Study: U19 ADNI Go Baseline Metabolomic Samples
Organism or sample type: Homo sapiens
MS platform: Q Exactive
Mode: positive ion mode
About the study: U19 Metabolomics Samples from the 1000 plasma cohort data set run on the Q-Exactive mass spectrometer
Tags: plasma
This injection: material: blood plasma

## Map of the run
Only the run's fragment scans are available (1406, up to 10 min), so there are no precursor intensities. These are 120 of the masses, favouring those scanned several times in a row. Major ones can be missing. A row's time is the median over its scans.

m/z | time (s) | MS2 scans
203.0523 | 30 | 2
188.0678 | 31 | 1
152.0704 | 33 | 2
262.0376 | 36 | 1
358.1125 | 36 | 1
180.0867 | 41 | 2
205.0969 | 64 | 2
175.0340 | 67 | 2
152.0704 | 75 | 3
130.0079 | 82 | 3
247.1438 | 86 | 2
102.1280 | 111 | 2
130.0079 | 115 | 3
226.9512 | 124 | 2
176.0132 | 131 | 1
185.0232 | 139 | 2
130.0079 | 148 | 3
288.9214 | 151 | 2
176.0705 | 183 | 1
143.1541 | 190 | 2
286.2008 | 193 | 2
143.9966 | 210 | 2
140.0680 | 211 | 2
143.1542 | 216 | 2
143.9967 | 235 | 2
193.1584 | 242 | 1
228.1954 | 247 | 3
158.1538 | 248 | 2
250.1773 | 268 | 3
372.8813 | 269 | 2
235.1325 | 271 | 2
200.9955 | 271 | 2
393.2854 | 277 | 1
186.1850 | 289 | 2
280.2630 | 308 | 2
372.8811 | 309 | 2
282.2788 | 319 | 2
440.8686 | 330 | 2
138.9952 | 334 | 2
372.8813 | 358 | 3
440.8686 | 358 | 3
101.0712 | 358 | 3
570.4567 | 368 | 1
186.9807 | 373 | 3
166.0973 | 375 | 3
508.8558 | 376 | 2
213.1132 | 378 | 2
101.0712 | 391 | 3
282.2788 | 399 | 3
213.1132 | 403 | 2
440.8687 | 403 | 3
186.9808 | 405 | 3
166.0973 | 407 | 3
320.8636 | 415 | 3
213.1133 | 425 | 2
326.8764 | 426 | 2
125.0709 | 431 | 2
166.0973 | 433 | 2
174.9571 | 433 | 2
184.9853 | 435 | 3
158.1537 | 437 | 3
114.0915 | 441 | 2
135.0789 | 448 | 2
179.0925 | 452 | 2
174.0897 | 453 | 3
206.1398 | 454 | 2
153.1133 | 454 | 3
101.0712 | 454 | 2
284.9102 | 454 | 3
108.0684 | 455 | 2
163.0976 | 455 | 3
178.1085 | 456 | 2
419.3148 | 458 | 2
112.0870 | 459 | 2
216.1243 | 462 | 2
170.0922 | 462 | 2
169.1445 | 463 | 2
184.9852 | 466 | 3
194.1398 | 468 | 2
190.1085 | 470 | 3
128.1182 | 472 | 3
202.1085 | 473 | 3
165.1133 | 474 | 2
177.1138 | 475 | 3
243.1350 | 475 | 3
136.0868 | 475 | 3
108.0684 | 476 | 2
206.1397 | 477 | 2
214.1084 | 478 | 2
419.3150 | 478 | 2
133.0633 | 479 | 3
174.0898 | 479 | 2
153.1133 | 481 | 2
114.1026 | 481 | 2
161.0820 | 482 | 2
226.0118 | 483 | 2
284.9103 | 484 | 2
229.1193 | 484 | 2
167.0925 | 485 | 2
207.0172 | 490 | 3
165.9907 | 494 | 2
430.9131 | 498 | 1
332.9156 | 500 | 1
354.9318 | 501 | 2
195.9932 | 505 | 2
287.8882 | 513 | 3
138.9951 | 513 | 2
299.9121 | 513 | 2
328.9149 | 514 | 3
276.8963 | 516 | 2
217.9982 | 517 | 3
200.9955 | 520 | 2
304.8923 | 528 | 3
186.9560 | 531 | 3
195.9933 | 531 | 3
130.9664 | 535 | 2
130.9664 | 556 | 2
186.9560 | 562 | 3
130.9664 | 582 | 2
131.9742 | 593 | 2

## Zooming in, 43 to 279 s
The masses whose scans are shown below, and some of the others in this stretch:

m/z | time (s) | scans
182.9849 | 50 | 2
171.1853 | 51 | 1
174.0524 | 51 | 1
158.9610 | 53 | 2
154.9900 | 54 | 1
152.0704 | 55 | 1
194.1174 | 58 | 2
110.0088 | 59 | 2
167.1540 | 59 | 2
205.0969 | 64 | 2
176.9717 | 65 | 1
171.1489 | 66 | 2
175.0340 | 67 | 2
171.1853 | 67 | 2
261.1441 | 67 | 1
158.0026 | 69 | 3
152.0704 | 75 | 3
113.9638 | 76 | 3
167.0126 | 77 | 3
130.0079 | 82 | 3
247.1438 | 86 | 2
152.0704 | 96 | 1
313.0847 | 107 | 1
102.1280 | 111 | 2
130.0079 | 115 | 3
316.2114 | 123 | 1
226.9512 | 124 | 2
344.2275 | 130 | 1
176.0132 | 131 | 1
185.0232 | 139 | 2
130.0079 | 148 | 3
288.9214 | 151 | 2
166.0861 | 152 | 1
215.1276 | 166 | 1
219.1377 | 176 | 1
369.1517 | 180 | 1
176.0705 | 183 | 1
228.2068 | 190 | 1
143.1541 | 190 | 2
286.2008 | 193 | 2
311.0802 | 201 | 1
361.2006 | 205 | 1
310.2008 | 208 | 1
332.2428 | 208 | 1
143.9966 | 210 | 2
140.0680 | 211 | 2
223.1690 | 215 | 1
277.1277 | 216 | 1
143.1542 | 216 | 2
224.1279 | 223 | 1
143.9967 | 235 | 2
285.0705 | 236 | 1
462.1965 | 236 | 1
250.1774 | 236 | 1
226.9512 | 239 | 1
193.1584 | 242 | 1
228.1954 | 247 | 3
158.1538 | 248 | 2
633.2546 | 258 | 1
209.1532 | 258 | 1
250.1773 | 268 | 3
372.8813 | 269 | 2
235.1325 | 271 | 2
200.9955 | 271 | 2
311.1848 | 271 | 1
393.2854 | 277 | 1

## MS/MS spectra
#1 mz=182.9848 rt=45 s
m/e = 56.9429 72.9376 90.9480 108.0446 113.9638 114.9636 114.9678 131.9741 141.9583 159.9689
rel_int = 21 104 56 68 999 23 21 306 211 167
Reads as inorganic or metal-containing ion. Estimated probability 0.80.

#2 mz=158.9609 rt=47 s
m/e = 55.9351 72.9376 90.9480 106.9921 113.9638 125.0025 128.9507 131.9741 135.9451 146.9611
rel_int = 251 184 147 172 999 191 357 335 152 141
Reads as inorganic or metal-containing ion. Estimated probability 0.80.

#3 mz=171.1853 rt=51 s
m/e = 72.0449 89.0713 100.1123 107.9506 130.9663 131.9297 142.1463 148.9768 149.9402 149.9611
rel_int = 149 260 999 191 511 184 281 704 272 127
C10H23N2+; most likely C10H22N2 as [M+H]+. No structure assigned. Much of the strong signal is not assigned to this ion.

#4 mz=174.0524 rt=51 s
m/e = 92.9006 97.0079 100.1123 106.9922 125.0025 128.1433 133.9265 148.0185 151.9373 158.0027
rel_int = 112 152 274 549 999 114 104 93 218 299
Composition C8H9NNaO2+; not identified further. Another ion of the same compound would help confirm this. Much of the strong signal is not assigned to this ion.

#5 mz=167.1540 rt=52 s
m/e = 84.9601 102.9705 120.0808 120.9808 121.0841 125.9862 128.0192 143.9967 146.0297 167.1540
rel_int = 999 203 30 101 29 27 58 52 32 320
Best ion formula, uncertain: C10H19N2+. This spectrum alone may not be enough to confirm it. Much of the strong signal is not assigned to this ion.

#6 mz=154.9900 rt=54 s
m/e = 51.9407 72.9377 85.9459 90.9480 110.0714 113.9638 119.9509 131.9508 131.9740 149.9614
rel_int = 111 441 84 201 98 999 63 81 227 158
Reads as inorganic or metal-containing ion. Estimated probability 0.80.

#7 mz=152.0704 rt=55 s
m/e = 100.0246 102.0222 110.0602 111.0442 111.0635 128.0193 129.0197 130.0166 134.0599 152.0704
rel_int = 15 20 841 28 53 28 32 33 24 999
Acetaminophen, CC(=O)Nc1ccc(O)cc1; C8H9NO2, [M+H]+. No standard was run. Estimated probability 0.95. Class: Phenols.
Annotated peaks: 152.0704 = C8H10NO2+ precursor; 110.0602 = C6H8NO+ loss of C2H2O
Ranked candidates for C8H9NO2 [M+H]+: 95% Acetaminophen, CC(=O)Nc1ccc(O)cc1; 5% other

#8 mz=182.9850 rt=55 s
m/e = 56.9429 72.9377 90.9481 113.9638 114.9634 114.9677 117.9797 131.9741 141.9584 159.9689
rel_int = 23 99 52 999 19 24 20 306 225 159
Reads as inorganic or metal-containing ion. Estimated probability 0.80.

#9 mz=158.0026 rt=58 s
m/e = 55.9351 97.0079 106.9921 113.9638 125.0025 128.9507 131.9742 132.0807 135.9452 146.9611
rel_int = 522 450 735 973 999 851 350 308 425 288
Reads as iron adduct ion (FeC5H10O2+). This scan alone may not settle the call. Estimated probability 0.93.

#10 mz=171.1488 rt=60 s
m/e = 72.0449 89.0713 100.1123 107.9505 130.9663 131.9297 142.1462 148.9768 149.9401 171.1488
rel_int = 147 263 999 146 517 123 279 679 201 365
C9H19N2O+; most likely C9H18N2O as [M+H]+. No structure assigned.

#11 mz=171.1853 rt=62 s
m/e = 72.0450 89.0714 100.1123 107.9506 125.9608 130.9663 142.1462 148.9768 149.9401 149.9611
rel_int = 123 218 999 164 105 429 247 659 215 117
C10H23N2+; most likely C10H22N2 as [M+H]+. No structure assigned. Much of the strong signal is not assigned to this ion.

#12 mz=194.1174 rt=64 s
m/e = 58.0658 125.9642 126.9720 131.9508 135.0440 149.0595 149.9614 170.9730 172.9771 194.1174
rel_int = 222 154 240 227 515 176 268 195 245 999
Best ion formula, uncertain: C11H16NO2+. This scan alone may not settle the call.

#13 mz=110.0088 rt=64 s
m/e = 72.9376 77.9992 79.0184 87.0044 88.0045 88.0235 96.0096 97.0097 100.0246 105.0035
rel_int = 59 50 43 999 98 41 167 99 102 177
Reads as magnesium adduct ion (MgC3H4NO2+). Estimated probability 0.94.

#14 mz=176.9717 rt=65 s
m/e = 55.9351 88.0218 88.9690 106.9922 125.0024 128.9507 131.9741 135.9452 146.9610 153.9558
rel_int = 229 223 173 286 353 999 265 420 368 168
Reads as inorganic or metal-containing ion. Estimated probability 0.80.

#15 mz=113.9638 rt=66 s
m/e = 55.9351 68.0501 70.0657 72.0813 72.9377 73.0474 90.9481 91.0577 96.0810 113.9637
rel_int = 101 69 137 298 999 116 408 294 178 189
Reads as iron adduct ion (FeC2H4NO+). Estimated probability 0.97.

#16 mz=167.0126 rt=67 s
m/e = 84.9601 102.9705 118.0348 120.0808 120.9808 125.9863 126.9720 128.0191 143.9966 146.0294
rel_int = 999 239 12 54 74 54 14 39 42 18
Reads as inorganic or metal-containing ion. Estimated probability 0.80.

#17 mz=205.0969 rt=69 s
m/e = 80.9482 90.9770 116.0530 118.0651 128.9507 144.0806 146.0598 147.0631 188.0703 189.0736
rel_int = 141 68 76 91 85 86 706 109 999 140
[M+H]+ of C11H12N2O2, probably Tryptophan, NC(Cc1c[nH]c2ccccc12)C(=O)O. Estimated probability 0.83. Class: Indoles and derivatives.
Annotated peaks: 188.0703 = C11H10NO2+ loss of NH3; 146.0598 = C9H8NO+ loss of C2H5NO; 144.0806 = C10H10N+ loss of CH3NO2; 118.0651 = C8H8N+ from *c1c[nH]c2ccccc12
Ranked candidates for C11H12N2O2 [M+H]+: 83% Tryptophan, NC(Cc1c[nH]c2ccccc12)C(=O)O; 17% other

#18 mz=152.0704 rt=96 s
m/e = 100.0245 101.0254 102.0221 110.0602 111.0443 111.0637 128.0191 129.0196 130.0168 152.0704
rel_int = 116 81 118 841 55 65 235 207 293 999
Acetaminophen, CC(=O)Nc1ccc(O)cc1; C8H9NO2, [M+H]+. No standard was run.

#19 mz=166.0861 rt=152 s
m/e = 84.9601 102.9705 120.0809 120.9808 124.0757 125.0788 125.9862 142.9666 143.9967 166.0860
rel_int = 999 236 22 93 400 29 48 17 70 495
Composition C9H12NO2+; not identified further. Possibly formed in the source. Much of the strong signal is not assigned to this ion.

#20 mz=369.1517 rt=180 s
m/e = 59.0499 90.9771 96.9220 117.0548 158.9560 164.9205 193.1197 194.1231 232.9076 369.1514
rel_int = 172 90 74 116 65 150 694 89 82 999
C16H26NaO8+; most likely C16H26O8 as [M+Na]+. No structure assigned. This scan alone may not settle the call. Estimated probability 0.88.
Annotated peaks: 369.1514 = C16H26NaO8+ precursor; 193.1197 = C10H18NaO2+; 117.0548 = C5H9O3+; 59.0499 = C3H7O+

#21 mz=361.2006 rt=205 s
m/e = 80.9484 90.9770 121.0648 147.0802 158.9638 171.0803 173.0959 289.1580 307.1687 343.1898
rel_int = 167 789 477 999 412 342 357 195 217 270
Likely prednisolone, CC12C=CC(=O)C=C1CCC1C2C(O)CC2(C)C1CCC2(O)C(=O)CO or a close isomer (C21H28O5, [M+H]+). Estimated probability 0.75. Class: Steroids and steroid derivatives.
Annotated peaks: 343.1898 = C21H27O4+ loss of H2O; 307.1687 = C21H23O2+ loss of 3 H2O; 289.1580 = C21H21O+; 173.0959 = C12H13O+; 171.0803 = C12H11O+; 147.0802 = C10H11O+; 121.0648 = C8H9O+
Ranked candidates for C21H28O5 [M+H]+: 41% prednisolone, CC12C=CC(=O)C=C1CCC1C2C(O)CC2(C)C1CCC2(O)C(=O)CO; 4% CC12C=CC(=O)C=C1CCC1C2CCC2(C)C(O)(C(=O)CO)CCC12O; 4% CC12C=CC(=O)C=C1CC(O)C1C2CCC2(C)C1CCC2(O)C(=O)CO; 51% other

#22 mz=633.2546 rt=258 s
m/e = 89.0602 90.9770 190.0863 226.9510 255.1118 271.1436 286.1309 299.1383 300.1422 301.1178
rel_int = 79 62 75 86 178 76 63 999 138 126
Best ion formula, uncertain: C33H37N4O9+. Estimated probability 0.66.
Annotated peaks: 301.1178 = C16H17N2O4+; 299.1383 = C17H19N2O3+; 271.1436 = C16H19N2O2+; 190.0863 = C11H12NO2+

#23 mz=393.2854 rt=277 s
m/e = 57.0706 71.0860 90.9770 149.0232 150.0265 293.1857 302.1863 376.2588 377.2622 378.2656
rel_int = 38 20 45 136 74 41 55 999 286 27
Best ion formula, uncertain: C21H37N4O3+. Estimated probability 0.64.
Annotated peaks: 376.2588 = C21H34N3O3+ loss of NH3; 293.1857 = C16H25N2O3+; 149.0232 = C8H5O3+
Ranked candidates for C21H33N3O3 [M+NH4]+: 25% CC(C)(C)C(=O)Nc1cc(NC(=O)C(C)(C)C)cc(NC(=O)C(C)(C)C)c1; 75% other

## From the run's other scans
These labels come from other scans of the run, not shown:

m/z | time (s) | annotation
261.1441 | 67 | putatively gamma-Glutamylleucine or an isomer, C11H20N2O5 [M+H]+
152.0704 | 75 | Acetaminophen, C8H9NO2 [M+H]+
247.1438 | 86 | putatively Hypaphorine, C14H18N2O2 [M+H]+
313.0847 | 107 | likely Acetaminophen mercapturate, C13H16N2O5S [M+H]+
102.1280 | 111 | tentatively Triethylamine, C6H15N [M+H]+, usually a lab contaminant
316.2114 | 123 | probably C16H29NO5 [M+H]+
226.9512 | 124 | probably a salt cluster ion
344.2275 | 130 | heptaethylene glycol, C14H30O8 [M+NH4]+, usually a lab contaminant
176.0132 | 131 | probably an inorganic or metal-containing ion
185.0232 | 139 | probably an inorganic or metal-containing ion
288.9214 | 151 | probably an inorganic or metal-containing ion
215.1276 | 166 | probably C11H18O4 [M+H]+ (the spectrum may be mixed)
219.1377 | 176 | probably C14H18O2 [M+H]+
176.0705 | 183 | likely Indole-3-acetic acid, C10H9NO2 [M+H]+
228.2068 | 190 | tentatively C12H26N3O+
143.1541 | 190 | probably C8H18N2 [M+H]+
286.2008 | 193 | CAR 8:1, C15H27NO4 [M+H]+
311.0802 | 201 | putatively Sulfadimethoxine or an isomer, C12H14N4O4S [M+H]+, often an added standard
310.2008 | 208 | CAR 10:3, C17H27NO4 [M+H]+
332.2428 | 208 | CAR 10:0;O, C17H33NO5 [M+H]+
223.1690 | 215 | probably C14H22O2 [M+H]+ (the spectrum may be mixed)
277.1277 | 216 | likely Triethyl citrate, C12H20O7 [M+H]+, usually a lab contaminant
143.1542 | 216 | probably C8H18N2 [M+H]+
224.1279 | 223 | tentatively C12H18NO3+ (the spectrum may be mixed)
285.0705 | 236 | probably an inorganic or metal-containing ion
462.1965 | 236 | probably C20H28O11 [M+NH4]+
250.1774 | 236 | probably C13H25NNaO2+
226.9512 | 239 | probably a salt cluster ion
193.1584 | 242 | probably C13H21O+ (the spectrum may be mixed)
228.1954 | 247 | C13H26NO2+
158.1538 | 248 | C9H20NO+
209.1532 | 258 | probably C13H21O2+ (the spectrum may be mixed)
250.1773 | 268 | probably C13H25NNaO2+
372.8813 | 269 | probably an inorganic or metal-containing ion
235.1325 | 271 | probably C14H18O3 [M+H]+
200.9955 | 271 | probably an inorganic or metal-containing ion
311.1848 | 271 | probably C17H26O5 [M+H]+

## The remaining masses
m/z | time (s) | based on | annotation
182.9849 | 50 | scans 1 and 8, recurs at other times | probably an inorganic or metal-containing ion (perhaps background, or a peak's tail)
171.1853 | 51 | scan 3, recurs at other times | probably C10H22N2 [M+H]+ (the spectrum may be mixed) (perhaps background, or a peak's tail)
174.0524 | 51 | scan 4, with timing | probably [M+Na]+ of the molecule that gives 152.0704 (Acetaminophen)
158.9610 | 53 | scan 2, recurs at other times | probably an inorganic or metal-containing ion (perhaps background, or a peak's tail)
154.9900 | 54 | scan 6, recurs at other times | probably an inorganic or metal-containing ion (perhaps background, or a peak's tail)
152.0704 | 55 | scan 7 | Acetaminophen, C8H9NO2 [M+H]+
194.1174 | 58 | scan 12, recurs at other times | tentatively C11H16NO2+ (perhaps background, or a peak's tail)
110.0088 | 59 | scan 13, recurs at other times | probably a magnesium adduct ion (perhaps background, or a peak's tail)
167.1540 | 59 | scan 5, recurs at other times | tentatively C10H19N2+ (the spectrum may be mixed) (perhaps background, or a peak's tail)
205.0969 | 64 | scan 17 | likely Tryptophan, C11H12N2O2 [M+H]+
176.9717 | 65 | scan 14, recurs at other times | probably an inorganic or metal-containing ion (perhaps background, or a peak's tail)
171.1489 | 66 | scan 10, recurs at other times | probably C9H18N2O [M+H]+ (perhaps background, or a peak's tail)
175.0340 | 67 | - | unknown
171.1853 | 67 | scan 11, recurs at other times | probably C10H22N2 [M+H]+ (the spectrum may be mixed) (perhaps background, or a peak's tail)
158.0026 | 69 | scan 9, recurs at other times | probably an iron adduct ion (perhaps background, or a peak's tail)
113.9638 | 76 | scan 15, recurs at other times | probably an iron adduct ion (perhaps background, or a peak's tail)
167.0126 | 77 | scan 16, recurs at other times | probably an inorganic or metal-containing ion (perhaps background, or a peak's tail)
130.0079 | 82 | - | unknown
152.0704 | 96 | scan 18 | likely Acetaminophen, C8H9NO2 [M+H]+
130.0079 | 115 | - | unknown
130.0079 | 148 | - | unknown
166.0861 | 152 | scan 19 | probably C9H12NO2+ (the spectrum may be mixed)
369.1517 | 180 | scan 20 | probably C16H26O8 [M+Na]+
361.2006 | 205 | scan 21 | likely prednisolone or an isomer, C21H28O5 [M+H]+
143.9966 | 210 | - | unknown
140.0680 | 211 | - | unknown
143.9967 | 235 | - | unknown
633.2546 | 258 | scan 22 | tentatively C33H37N4O9+
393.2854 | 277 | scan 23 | tentatively C21H37N4O3+

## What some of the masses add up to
- At 55 s, 2 masses probably come from one molecule, Acetaminophen (C8H9NO2): 152.0704 [M+H]+ and 174.0524 [M+Na]+.